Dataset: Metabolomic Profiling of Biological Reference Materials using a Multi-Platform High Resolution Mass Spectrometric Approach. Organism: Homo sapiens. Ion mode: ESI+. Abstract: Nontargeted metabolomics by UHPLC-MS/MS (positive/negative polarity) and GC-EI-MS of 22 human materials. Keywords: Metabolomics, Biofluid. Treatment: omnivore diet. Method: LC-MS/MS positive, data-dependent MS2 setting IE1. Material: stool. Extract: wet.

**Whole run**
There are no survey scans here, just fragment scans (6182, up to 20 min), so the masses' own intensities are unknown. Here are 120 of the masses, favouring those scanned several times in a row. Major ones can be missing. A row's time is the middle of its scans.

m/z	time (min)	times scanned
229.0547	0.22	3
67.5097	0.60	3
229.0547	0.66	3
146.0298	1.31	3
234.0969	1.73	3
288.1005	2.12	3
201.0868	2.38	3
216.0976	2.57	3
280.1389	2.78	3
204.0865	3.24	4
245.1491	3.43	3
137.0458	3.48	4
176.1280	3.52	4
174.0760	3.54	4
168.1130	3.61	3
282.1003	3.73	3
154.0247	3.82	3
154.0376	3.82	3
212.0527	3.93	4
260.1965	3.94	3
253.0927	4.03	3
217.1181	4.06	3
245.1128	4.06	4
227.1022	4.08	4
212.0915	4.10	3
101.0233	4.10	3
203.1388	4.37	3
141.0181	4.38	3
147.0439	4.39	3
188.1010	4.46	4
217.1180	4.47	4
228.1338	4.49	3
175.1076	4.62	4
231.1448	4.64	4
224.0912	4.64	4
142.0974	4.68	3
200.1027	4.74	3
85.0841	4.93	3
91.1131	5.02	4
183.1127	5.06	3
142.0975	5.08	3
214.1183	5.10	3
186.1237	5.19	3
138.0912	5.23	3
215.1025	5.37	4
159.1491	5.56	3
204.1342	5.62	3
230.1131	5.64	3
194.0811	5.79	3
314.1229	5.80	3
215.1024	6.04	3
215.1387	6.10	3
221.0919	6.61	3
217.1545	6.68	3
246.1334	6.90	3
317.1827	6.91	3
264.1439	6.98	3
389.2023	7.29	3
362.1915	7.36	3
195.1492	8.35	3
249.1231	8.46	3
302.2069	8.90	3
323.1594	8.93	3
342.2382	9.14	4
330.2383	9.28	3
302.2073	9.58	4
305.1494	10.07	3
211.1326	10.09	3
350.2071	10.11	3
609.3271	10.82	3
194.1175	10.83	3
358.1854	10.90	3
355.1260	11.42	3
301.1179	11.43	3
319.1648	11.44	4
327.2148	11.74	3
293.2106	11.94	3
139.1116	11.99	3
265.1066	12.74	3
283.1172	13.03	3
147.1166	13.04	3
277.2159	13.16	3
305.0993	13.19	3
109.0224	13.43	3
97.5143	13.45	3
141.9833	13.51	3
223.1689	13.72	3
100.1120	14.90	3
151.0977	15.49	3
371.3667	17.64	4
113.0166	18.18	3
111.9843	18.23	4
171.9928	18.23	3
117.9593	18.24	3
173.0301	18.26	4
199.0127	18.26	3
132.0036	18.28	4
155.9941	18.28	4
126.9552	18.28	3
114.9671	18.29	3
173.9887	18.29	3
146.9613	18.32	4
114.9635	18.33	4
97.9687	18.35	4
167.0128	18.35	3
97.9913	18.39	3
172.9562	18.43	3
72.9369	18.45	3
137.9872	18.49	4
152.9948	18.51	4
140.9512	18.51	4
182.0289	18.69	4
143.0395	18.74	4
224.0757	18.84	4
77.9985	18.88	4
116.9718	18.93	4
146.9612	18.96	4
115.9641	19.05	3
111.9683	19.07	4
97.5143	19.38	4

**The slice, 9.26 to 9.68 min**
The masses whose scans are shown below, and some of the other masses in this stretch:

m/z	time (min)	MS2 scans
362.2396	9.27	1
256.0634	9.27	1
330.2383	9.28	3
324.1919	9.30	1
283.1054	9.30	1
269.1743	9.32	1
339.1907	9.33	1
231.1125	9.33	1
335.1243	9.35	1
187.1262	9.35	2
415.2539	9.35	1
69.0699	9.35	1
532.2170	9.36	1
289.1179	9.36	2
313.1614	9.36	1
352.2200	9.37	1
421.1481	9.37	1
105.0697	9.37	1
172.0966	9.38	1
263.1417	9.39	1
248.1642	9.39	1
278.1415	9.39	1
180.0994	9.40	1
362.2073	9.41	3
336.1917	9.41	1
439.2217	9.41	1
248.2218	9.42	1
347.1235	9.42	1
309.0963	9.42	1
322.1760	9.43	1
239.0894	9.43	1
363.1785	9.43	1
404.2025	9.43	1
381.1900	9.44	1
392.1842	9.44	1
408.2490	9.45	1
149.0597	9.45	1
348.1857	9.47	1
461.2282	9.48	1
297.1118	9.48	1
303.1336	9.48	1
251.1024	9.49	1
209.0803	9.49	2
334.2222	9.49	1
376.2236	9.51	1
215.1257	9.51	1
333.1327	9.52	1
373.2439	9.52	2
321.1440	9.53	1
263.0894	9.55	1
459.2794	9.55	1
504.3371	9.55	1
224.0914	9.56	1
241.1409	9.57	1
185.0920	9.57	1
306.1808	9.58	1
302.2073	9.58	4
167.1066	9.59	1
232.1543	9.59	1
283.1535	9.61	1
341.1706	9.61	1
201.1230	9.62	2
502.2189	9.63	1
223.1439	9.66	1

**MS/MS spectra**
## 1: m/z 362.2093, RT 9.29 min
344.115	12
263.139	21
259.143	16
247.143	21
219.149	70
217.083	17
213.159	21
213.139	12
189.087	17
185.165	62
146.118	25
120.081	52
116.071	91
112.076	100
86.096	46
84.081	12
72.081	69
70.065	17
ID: By mass alone: 146.118 C7H16NO2+, 120.081 C8H10N+, 116.071 C5H10NO2+, 112.076 C6H10NO+, 86.096 C5H12N+, 84.081 C5H10N+, 72.081 C4H10N+, 70.065 C4H8N+. Often a marker: 120.081 (phenylalanine immonium), 86.096 (leucine or isoleucine immonium), 70.065 (proline immonium); isomers are possible.

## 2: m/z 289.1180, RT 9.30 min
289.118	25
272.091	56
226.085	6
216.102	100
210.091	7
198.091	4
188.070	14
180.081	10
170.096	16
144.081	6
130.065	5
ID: Composition C15H17N2O4+; not identified further. (p = 1.00). Class: Harmala alkaloids.
Assigned peaks:
  m/z 289.118 C15H17N2O4+ (precursor)
  m/z 272.091 C15H14NO4+ (NH3 lost)
  m/z 226.085 C14H12NO2+ (CH5NO2 lost)
  m/z 216.102 C13H14NO2+ (C2H3NO2 lost)
  m/z 210.091 C14H12NO+ (CH5NO3 lost)
  m/z 198.091 C13H12NO+ (C2H5NO3 lost)
  m/z 188.070 C11H10NO2+
  m/z 180.081 C13H10N+
  m/z 170.096 C12H12N+
  m/z 144.081 C10H10N+
  m/z 130.065 C9H8N+

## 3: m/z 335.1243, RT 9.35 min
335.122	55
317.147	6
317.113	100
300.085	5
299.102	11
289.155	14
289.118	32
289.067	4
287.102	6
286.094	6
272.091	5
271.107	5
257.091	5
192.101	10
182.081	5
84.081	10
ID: Ion C16H19N2O6+, likely [M+H]+ of C16H18N2O6; structure open. (p = 0.74).
Assigned peaks:
  m/z 335.122 C16H19N2O6+ (precursor)
  m/z 317.113 C16H17N2O5+ (H2O lost)
  m/z 299.102 C16H15N2O4+ (2 H2O lost)
  m/z 289.118 C15H17N2O4+ (CH2O2 lost)
  m/z 287.102 C15H15N2O4+ (CH4O2 lost)
  m/z 272.091 C15H14NO4+ (CH5NO2 lost)
  m/z 271.107 C15H15N2O3+ (CH2O2 + H2O lost)
  m/z 257.091 C14H13N2O3+ (C2H6O3 lost)
  m/z 192.101 C11H14NO2+
  m/z 182.081 C9H12NO3+
  m/z 84.081 C5H10N+

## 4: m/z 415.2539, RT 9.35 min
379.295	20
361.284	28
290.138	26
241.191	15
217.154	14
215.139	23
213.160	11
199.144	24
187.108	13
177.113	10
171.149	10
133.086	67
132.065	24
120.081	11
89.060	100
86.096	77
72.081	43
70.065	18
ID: By mass alone: 171.149 C9H19N2O+, 133.086 C6H13O3+, 132.065 C5H10NO3+, 120.081 C8H10N+, 89.060 C4H9O2+, 86.096 C5H12N+, 72.081 C4H10N+, 70.065 C4H8N+. Often a marker: 133.086 (polyethylene glycol unit), 89.060 (polyethylene glycol unit), 86.096 (leucine or isoleucine immonium); isomers are possible.

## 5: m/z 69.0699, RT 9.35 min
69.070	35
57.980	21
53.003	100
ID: Best ion formula, uncertain: C5H9+. A better scan would help confirm this.

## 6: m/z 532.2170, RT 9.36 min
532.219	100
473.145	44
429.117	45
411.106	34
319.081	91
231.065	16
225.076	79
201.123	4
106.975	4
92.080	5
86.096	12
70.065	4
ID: Formula candidates: C27H34NO10+, score 0.85. If C27H34NO10+: peaks explained: 473.145 C24H25O10+, 429.117 C22H21O9+, 319.081 C16H15O7+, 231.065 C13H11O4+, 225.076 C11H13O5+.

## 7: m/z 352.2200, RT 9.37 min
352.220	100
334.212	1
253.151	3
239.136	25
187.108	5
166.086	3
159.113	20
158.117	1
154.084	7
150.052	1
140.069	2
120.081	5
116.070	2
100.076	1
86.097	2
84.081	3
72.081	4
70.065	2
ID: Best ion formula, uncertain: C16H31N3NaO4+. (p = 0.75).
Candidates for C16H31N3O4 [M+Na]+, with the chance of each:
  Val-Val-Ile, CCC(C)C(NC(=O)C(NC(=O)C(N)C(C)C)C(C)C)C(=O)O, p=0.10
  Val-Val-Leu, CC(C)CC(NC(=O)C(NC(=O)C(N)C(C)C)C(C)C)C(=O)O, p=0.03
  other, p=0.87
Assigned peaks:
  m/z 352.220 C16H31N3NaO4+ (precursor)
  m/z 239.136 C10H20N2NaO3+
  m/z 187.108 C8H15N2O3+
  m/z 166.086 C9H12NO2+
  m/z 159.113 C7H15N2O2+
  m/z 158.117 C8H16NO2+
  m/z 154.084 C6H13NNaO2+
  m/z 150.052 C6H9NNaO2+
  m/z 140.069 C5H11NNaO2+
  m/z 120.081 C8H10N+
  m/z 116.070 C5H10NO2+
  m/z 100.076 C5H10NO+
  m/z 86.097 C5H12N+
  m/z 84.081 C5H10N+
  m/z 72.081 C4H10N+
  m/z 70.065 C4H8N+

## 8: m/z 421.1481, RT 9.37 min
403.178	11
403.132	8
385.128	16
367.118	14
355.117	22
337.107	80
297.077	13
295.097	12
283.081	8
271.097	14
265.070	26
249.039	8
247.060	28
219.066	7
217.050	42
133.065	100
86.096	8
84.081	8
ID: Ion C21H25O9+, likely [M+H]+ of C21H24O9; structure open. (p = 0.90).
Candidates for C21H24O9 [M+H]+, with the chance of each:
  OCC1OC(c2c(O)cc3c(c2O)CCC(c2ccc(O)cc2)O3)C(O)C(O)C1O (in silico), p=0.11
  other, p=0.89
Assigned peaks:
  m/z 385.128 C21H21O7+ (2 H2O lost)
  m/z 367.118 C21H19O6+ (3 H2O lost)
  m/z 355.117 C20H19O6+
  m/z 337.107 C20H17O5+
  m/z 295.097 C18H15O4+
  m/z 283.081 C13H15O7+
  m/z 271.097 C16H15O4+
  m/z 265.070 C13H13O6+
  m/z 249.039 C12H9O6+
  m/z 247.060 C13H11O5+
  m/z 219.066 C12H11O4+
  m/z 217.050 C12H9O4+
  m/z 133.065 C9H9O+

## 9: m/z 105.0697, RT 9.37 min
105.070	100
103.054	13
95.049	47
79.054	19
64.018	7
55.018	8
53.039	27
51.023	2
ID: Composition C8H9+; not identified further. Possibly formed in the source.

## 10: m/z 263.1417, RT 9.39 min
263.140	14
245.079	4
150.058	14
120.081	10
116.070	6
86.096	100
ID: Ion C11H23N2O3S+, likely [M+H]+ of C11H22N2O3S; structure open. (p = 0.91).
Candidates for C11H22N2O3S [M+H]+, with the chance of each:
  Leu-met, CSCCC(NC(=O)C(N)CC(C)C)C(=O)O, p=0.17
  H-Ile-Met-OH, CCC(C)C(N)C(=O)NC(CCSC)C(=O)O, p=0.07
  other, p=0.76
Assigned peaks:
  m/z 263.140 C11H23N2O3S+ (precursor)
  m/z 150.058 C5H12NO2S+
  m/z 120.081 C8H10N+
  m/z 116.070 C5H10NO2+
  m/z 86.096 C5H12N+

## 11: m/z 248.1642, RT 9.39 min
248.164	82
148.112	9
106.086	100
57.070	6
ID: Best ion formula, uncertain: C15H22NO2+. (p = 0.80).
Assigned peaks:
  m/z 248.164 C15H22NO2+ (precursor)
  m/z 148.112 C10H14N+
  m/z 106.086 C4H12NO2+
  m/z 57.070 C4H9+

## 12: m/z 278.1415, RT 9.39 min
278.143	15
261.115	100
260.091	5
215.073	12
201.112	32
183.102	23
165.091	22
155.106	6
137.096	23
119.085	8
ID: Ion C12H24NO4S+, likely [M+NH4]+ of C12H20O4S; structure open. (p = 0.94).
Assigned peaks:
  m/z 278.143 C12H24NO4S+ (precursor)
  m/z 261.115 C12H21O4S+ (NH3 lost)
  m/z 215.073 C10H15O3S+
  m/z 201.112 C10H17O4+ (C2H7NS lost)
  m/z 183.102 C10H15O3+
  m/z 165.091 C10H13O2+
  m/z 155.106 C9H15O2+
  m/z 137.096 C9H13O+
  m/z 119.085 C9H11+

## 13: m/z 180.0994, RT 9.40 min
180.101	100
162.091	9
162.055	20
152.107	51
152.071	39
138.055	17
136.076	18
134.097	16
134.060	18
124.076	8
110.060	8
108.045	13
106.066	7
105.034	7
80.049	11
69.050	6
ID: By mass alone: 136.076 C8H10NO+, 124.076 C7H10NO+, 110.060 C6H8NO+, 108.045 C6H6NO+, 106.066 C7H8N+. Often a marker: 136.076 (tyrosine immonium); isomers are possible.

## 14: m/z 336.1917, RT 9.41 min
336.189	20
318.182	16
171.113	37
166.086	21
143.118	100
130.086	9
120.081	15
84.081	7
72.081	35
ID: Tentatively Ala-Val-Phe, CC(N)C(=O)NC(C(=O)NC(Cc1ccccc1)C(=O)O)C(C)C or a related isomer (C17H25N3O4, [M+H]+). (p = 0.53).
Candidates for C17H25N3O4 [M+H]+, with the chance of each:
  Ala-Val-Phe, CC(N)C(=O)NC(C(=O)NC(Cc1ccccc1)C(=O)O)C(C)C, p=0.25
  Val-Ala-Phe, CC(NC(=O)C(N)C(C)C)C(=O)NC(Cc1ccccc1)C(=O)O, p=0.07
  other, p=0.68
Assigned peaks:
  m/z 336.189 C17H26N3O4+ (precursor)
  m/z 171.113 C8H15N2O2+
  m/z 166.086 C9H12NO2+
  m/z 143.118 C7H15N2O+
  m/z 130.086 C6H12NO2+
  m/z 120.081 C8H10N+
  m/z 84.081 C5H10N+
  m/z 72.081 C4H10N+

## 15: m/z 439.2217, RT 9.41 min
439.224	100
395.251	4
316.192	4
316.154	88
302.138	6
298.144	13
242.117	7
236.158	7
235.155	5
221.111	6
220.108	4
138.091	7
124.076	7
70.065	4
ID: Best ion formula, uncertain: C25H31N2O5+. (p = 0.80).
Assigned peaks:
  m/z 439.224 C25H31N2O5+ (precursor)
  m/z 316.192 C19H26NO3+
  m/z 316.154 C18H22NO4+
  m/z 302.138 C17H20NO4+
  m/z 298.144 C18H20NO3+
  m/z 242.117 C15H16NO2+
  m/z 138.091 C8H12NO+
  m/z 124.076 C7H10NO+
  m/z 70.065 C4H8N+

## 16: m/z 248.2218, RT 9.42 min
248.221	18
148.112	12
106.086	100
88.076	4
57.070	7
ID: Ion C13H30NO3+, likely [M+H]+ of C13H29NO3; structure open. (p = 0.81). Class: Organonitrogen compounds.
Assigned peaks:
  m/z 248.221 C13H30NO3+ (precursor)
  m/z 106.086 C4H12NO2+
  m/z 88.076 C4H10NO+
  m/z 57.070 C4H9+

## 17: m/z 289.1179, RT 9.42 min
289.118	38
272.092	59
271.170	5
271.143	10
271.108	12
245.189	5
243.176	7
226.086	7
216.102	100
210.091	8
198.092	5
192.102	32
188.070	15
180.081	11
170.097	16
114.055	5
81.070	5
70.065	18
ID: Ion C15H17N2O4+, likely [M+H]+ of C15H16N2O4; structure open. (p = 0.96).
Candidates for C15H16N2O4 [M+H]+, with the chance of each:
  O=C(O)CCC1NC(C(=O)O)Cc2c1[nH]c1ccccc21, p=0.44
  O=C(O)CCC1(C(=O)O)NCCc2c1[nH]c1ccccc21, p=0.03
  other, p=0.53
Assigned peaks:
  m/z 289.118 C15H17N2O4+ (precursor)
  m/z 272.092 C15H14NO4+ (NH3 lost)
  m/z 271.108 C15H15N2O3+ (H2O lost)
  m/z 226.086 C14H12NO2+ (CH5NO2 lost)
  m/z 216.102 C13H14NO2+ (C2H3NO2 lost)
  m/z 210.091 C14H12NO+ (CH5NO3 lost)
  m/z 198.092 C13H12NO+ (C2H5NO3 lost)
  m/z 192.102 C11H14NO2+ (C4H3NO2 lost)
  m/z 188.070 C11H10NO2+
  m/z 180.081 C13H10N+
  m/z 170.097 C12H12N+
  m/z 114.055 C5H8NO2+
  m/z 81.070 C6H9+
  m/z 70.065 C4H8N+

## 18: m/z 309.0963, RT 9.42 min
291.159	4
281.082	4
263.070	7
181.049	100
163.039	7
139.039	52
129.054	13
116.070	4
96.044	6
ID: Best ion formula, uncertain: C15H17O7+. (p = 0.81).
Assigned peaks:
  m/z 181.049 C9H9O4+
  m/z 163.039 C9H7O3+
  m/z 139.039 C7H7O3+
  m/z 129.054 C6H9O3+

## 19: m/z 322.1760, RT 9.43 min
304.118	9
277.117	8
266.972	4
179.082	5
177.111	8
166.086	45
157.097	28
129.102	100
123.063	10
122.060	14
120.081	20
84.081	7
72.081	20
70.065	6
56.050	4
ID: Tentatively Val-Gly-Phe, CC(C)C(N)C(=O)NCC(=O)NC(Cc1ccccc1)C(=O)O or a related isomer (C16H23N3O4, [M+H]+). (p = 0.65). Class: Polypeptides.
Assigned peaks:
  m/z 277.117 C14H17N2O4+ (C2H7N lost)
  m/z 179.082 C9H11N2O2+
  m/z 166.086 C9H12NO2+
  m/z 157.097 C7H13N2O2+
  m/z 129.102 C6H13N2O+
  m/z 122.060 C7H8NO+
  m/z 120.081 C8H10N+
  m/z 84.081 C5H10N+
  m/z 72.081 C4H10N+
  m/z 70.065 C4H8N+
  m/z 56.050 C3H6N+

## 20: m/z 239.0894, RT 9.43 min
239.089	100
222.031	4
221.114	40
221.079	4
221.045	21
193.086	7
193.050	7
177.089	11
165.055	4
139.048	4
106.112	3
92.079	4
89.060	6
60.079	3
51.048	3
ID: Precursor loses H2O to 221.079. By mass alone: 89.060 C4H9O2+. Often a marker: 89.060 (polyethylene glycol unit); isomers are possible.

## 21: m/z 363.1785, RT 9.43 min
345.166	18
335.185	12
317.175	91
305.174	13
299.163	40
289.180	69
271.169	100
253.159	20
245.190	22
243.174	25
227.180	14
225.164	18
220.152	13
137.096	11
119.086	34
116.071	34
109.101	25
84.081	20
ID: Precursor loses CH2O2 + H2O to 299.163. By mass alone: 137.096 C9H13O+, 119.086 C9H11+, 116.071 C5H10NO2+, 109.101 C8H13+, 84.081 C5H10N+. Often a marker: 84.081 (lysine or pipecolate immonium); isomers are possible.

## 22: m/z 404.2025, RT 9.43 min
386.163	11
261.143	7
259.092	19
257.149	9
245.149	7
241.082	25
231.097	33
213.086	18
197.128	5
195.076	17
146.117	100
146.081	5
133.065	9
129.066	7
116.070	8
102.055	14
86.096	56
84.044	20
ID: Ion C17H30N3O8+, likely [M+H]+ of C17H29N3O8; structure open. (p = 0.98).
Candidates for C17H29N3O8 [M+H]+, with the chance of each:
  COC(=O)C(CC(C)C)NC(=O)C(CCC(=O)O)NC(=O)C(N)CCC(=O)O (in silico), p=0.16
  CCC(C)C(NC(=O)C(CCC(=O)O)NC(=O)C(N)CCC(=O)O)C(=O)OC (in silico), p=0.04
  other, p=0.80
Assigned peaks:
  m/z 259.092 C10H15N2O6+
  m/z 257.149 C12H21N2O4+
  m/z 245.149 C11H21N2O4+
  m/z 241.082 C10H13N2O5+
  m/z 231.097 C9H15N2O5+
  m/z 213.086 C9H13N2O4+
  m/z 197.128 C10H17N2O2+
  m/z 195.076 C9H11N2O3+
  m/z 146.117 C7H16NO2+
  m/z 146.081 C6H12NO3+
  m/z 133.065 C9H9O+
  m/z 129.066 C5H9N2O2+
  m/z 116.070 C5H10NO2+
  m/z 102.055 C4H8NO2+
  m/z 86.096 C5H12N+
  m/z 84.044 C4H6NO+

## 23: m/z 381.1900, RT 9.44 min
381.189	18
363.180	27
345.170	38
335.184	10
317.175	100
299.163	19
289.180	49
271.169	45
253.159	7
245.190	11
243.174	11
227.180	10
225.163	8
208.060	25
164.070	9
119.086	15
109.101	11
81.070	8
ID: Ion C20H29O7+, likely [M+H]+ of C20H28O7; structure open. (p = 0.80).
Assigned peaks:
  m/z 381.189 C20H29O7+ (precursor)
  m/z 363.180 C20H27O6+ (H2O lost)
  m/z 345.170 C20H25O5+ (2 H2O lost)
  m/z 335.184 C19H27O5+ (CH2O2 lost)
  m/z 317.175 C19H25O4+ (CH2O2 + H2O lost)
  m/z 299.163 C19H23O3+
  m/z 289.180 C18H25O3+ (C2H4O4 lost)
  m/z 271.169 C18H23O2+
  m/z 253.159 C18H21O+
  m/z 245.190 C17H25O+
  m/z 243.174 C17H23O+
  m/z 227.180 C17H23+
  m/z 225.163 C17H21+
  m/z 119.086 C9H11+
  m/z 109.101 C8H13+
  m/z 81.070 C6H9+

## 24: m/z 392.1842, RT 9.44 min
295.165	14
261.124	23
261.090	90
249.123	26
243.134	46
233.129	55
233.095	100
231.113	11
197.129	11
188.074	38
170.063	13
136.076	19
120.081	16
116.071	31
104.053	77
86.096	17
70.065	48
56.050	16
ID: Tentatively Met-Glu-Leu, CSCCC(N)C(=O)NC(CCC(=O)O)C(=O)NC(CC(C)C)C(=O)O or a related isomer (C16H29N3O6S, [M+H]+). (p = 0.50).
Candidates for C16H29N3O6S [M+H]+, with the chance of each:
  Met-Glu-Leu, CSCCC(N)C(=O)NC(CCC(=O)O)C(=O)NC(CC(C)C)C(=O)O, p=0.08
  Met-Glu-Ile, CCC(C)C(NC(=O)C(CCC(=O)O)NC(=O)C(N)CCSC)C(=O)O, p=0.06
  other, p=0.86
Assigned peaks:
  m/z 295.165 C15H23N2O4+
  m/z 261.124 C14H17N2O3+
  m/z 261.090 C10H17N2O4S+
  m/z 249.123 C13H17N2O3+
  m/z 243.134 C11H19N2O4+
  m/z 233.129 C13H17N2O2+
  m/z 233.095 C9H17N2O3S+
  m/z 231.113 C13H15N2O2+
  m/z 197.129 C10H17N2O2+
  m/z 188.074 C8H14NO2S+
  m/z 170.063 C8H12NOS+
  m/z 136.076 C8H10NO+
  m/z 120.081 C8H10N+
  m/z 116.071 C5H10NO2+
  m/z 104.053 C4H10NS+
  m/z 86.096 C5H12N+
  m/z 70.065 C4H8N+
  m/z 56.050 C3H6N+

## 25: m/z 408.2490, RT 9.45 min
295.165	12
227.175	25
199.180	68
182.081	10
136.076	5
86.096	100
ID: Tentatively Ile-Ile-Tyr, CCC(C)C(N)C(=O)NC(C(=O)NC(Cc1ccc(O)cc1)C(=O)O)C(C)CC or a related isomer (C21H33N3O5, [M+H]+). (p = 0.53).
Candidates for C21H33N3O5 [M+H]+, with the chance of each:
  Ile-Ile-Tyr, CCC(C)C(N)C(=O)NC(C(=O)NC(Cc1ccc(O)cc1)C(=O)O)C(C)CC, p=0.14
  Ile-Leu-Tyr, CCC(C)C(N)C(=O)NC(CC(C)C)C(=O)NC(Cc1ccc(O)cc1)C(=O)O, p=0.08
  Leu-Leu-Tyr, CC(C)CC(N)C(=O)NC(CC(C)C)C(=O)NC(Cc1ccc(O)cc1)C(=O)O, p=0.06
  Leu-Ile-Tyr, CCC(C)C(NC(=O)C(N)CC(C)C)C(=O)NC(Cc1ccc(O)cc1)C(=O)O, p=0.06
  other, p=0.66
Assigned peaks:
  m/z 295.165 C15H23N2O4+
  m/z 227.175 C12H23N2O2+
  m/z 199.180 C11H23N2O+
  m/z 182.081 C9H12NO3+
  m/z 136.076 C8H10NO+
  m/z 86.096 C5H12N+

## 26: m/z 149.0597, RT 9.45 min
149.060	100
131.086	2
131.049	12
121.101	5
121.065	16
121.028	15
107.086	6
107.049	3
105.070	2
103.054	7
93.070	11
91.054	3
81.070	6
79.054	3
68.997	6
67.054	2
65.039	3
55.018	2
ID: Composition C9H9O2+; not identified further. (p = 1.00).
Assigned peaks:
  m/z 149.060 C9H9O2+ (precursor)
  m/z 131.049 C9H7O+ (H2O lost)
  m/z 121.065 C8H9O+ (CO lost)
  m/z 121.028 C7H5O2+ (C2H4 lost)
  m/z 107.049 C7H7O+ (C2H2O lost)
  m/z 105.070 C8H9+ (CO2 lost)
  m/z 103.054 C8H7+ (CH2O2 lost)
  m/z 93.070 C7H9+ (C2O2 lost)
  m/z 91.054 C7H7+ (C2H2O2 lost)
  m/z 79.054 C6H7+ (C3H2O2 lost)
  m/z 68.997 C3HO2+ (C6H8 lost)
  m/z 67.054 C5H7+ (C4H2O2 lost)
  m/z 65.039 C5H5+ (C4H4O2 lost)
  m/z 55.018 C3H3O+ (C6H6O lost)

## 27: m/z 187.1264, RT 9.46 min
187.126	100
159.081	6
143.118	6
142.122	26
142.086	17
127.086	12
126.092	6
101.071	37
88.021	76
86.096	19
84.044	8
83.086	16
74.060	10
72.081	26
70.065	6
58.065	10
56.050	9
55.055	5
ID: Tentatively 3-cyclohexyl-1,1-dimethylthiourea, CN(C)C(=S)NC1CCCCC1 or a related isomer (C9H18N2S, [M+H]+). (p = 0.51).
Candidates for C9H18N2S [M+H]+, with the chance of each:
  3-cyclohexyl-1,1-dimethylthiourea, CN(C)C(=S)NC1CCCCC1, p=0.36
  other, p=0.64
Assigned peaks:
  m/z 187.126 C9H19N2S+ (precursor)
  m/z 88.021 C3H6NS+ (C6H13N lost)
  m/z 86.096 C5H12N+
  m/z 83.086 C6H11+
  m/z 72.081 C4H10N+
  m/z 70.065 C4H8N+
  m/z 58.065 C3H8N+
  m/z 56.050 C3H6N+
  m/z 55.055 C4H7+

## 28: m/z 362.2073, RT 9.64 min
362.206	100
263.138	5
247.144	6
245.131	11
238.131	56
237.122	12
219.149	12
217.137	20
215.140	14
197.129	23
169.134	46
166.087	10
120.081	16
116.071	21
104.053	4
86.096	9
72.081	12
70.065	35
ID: Ion C19H28N3O4+, likely [M+H]+ of C19H27N3O4; structure open. (p = 0.80).
Assigned peaks:
  m/z 362.206 C19H28N3O4+ (precursor)
  m/z 247.144 C14H19N2O2+
  m/z 238.131 C12H18N2O3+•
  m/z 219.149 C13H19N2O+
  m/z 215.140 C10H19N2O3+
  m/z 197.129 C10H17N2O2+
  m/z 169.134 C9H17N2O+
  m/z 166.087 C9H12NO2+
  m/z 120.081 C8H10N+
  m/z 116.071 C5H10NO2+
  m/z 86.096 C5H12N+
  m/z 72.081 C4H10N+
  m/z 70.065 C4H8N+

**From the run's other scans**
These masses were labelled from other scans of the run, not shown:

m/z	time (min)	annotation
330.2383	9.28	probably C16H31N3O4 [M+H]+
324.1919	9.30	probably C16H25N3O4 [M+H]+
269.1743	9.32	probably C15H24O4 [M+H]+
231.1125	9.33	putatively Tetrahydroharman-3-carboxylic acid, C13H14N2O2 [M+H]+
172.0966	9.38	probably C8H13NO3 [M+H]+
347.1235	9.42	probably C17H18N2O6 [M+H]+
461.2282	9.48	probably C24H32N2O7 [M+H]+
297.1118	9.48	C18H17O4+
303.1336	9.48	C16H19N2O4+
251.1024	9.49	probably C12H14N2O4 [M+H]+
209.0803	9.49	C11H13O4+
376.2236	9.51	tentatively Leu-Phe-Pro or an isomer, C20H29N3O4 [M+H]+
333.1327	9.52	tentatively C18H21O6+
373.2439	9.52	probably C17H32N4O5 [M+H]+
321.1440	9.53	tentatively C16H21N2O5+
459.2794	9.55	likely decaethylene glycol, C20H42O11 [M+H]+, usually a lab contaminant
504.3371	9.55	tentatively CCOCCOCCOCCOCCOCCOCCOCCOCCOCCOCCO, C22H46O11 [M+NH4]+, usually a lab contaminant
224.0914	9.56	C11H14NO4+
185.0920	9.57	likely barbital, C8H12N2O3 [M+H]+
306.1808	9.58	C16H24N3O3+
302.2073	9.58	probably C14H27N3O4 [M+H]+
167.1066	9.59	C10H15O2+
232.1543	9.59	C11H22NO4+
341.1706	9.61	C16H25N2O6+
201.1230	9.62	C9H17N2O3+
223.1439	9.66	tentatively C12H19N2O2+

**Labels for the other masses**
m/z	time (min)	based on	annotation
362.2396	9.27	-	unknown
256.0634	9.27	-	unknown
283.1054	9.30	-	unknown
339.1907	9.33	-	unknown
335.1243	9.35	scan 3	probably C16H18N2O6 [M+H]+
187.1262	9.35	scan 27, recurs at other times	tentatively 3-cyclohexyl-1,1-dimethylthiourea or an isomer, C9H18N2S [M+H]+ (perhaps background, or a peak's tail)
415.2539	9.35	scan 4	unknown
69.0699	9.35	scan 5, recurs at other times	tentatively C5H9+ (perhaps background, or a peak's tail)
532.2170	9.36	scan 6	unknown
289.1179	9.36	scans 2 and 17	probably C15H16N2O4 [M+H]+
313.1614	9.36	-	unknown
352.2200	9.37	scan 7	tentatively C16H31N3NaO4+
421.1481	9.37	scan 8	probably C21H24O9 [M+H]+
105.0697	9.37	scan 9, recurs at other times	probably C8H9+ (perhaps background, or a peak's tail)
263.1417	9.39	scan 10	probably C11H22N2O3S [M+H]+
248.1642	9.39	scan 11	tentatively C15H22NO2+
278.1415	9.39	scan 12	probably C12H20O4S [M+NH4]+
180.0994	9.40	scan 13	unknown
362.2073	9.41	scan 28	probably C19H27N3O4 [M+H]+
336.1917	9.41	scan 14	tentatively Ala-Val-Phe or an isomer, C17H25N3O4 [M+H]+
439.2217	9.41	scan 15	tentatively C25H31N2O5+
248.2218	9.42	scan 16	probably C13H29NO3 [M+H]+
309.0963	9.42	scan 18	tentatively C15H17O7+
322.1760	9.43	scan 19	tentatively Val-Gly-Phe or an isomer, C16H23N3O4 [M+H]+
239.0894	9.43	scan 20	unknown
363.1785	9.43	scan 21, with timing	probably [M+H-H2O]+ of the molecule that gives 381.1900 (C20H28O7)
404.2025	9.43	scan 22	probably C17H29N3O8 [M+H]+
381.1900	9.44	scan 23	probably C20H28O7 [M+H]+
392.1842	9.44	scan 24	tentatively Met-Glu-Leu or an isomer, C16H29N3O6S [M+H]+
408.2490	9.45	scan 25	tentatively Ile-Ile-Tyr or an isomer, C21H33N3O5 [M+H]+
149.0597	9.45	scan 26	C9H9O2+
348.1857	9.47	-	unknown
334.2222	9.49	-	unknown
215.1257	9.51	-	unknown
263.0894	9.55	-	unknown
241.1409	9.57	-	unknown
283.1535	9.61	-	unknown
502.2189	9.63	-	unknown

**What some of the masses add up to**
- At 9.44 min, 2 masses probably come from one molecule, C20H28O7: 381.1900 [M+H]+ and 363.1785 [M+H-H2O]+.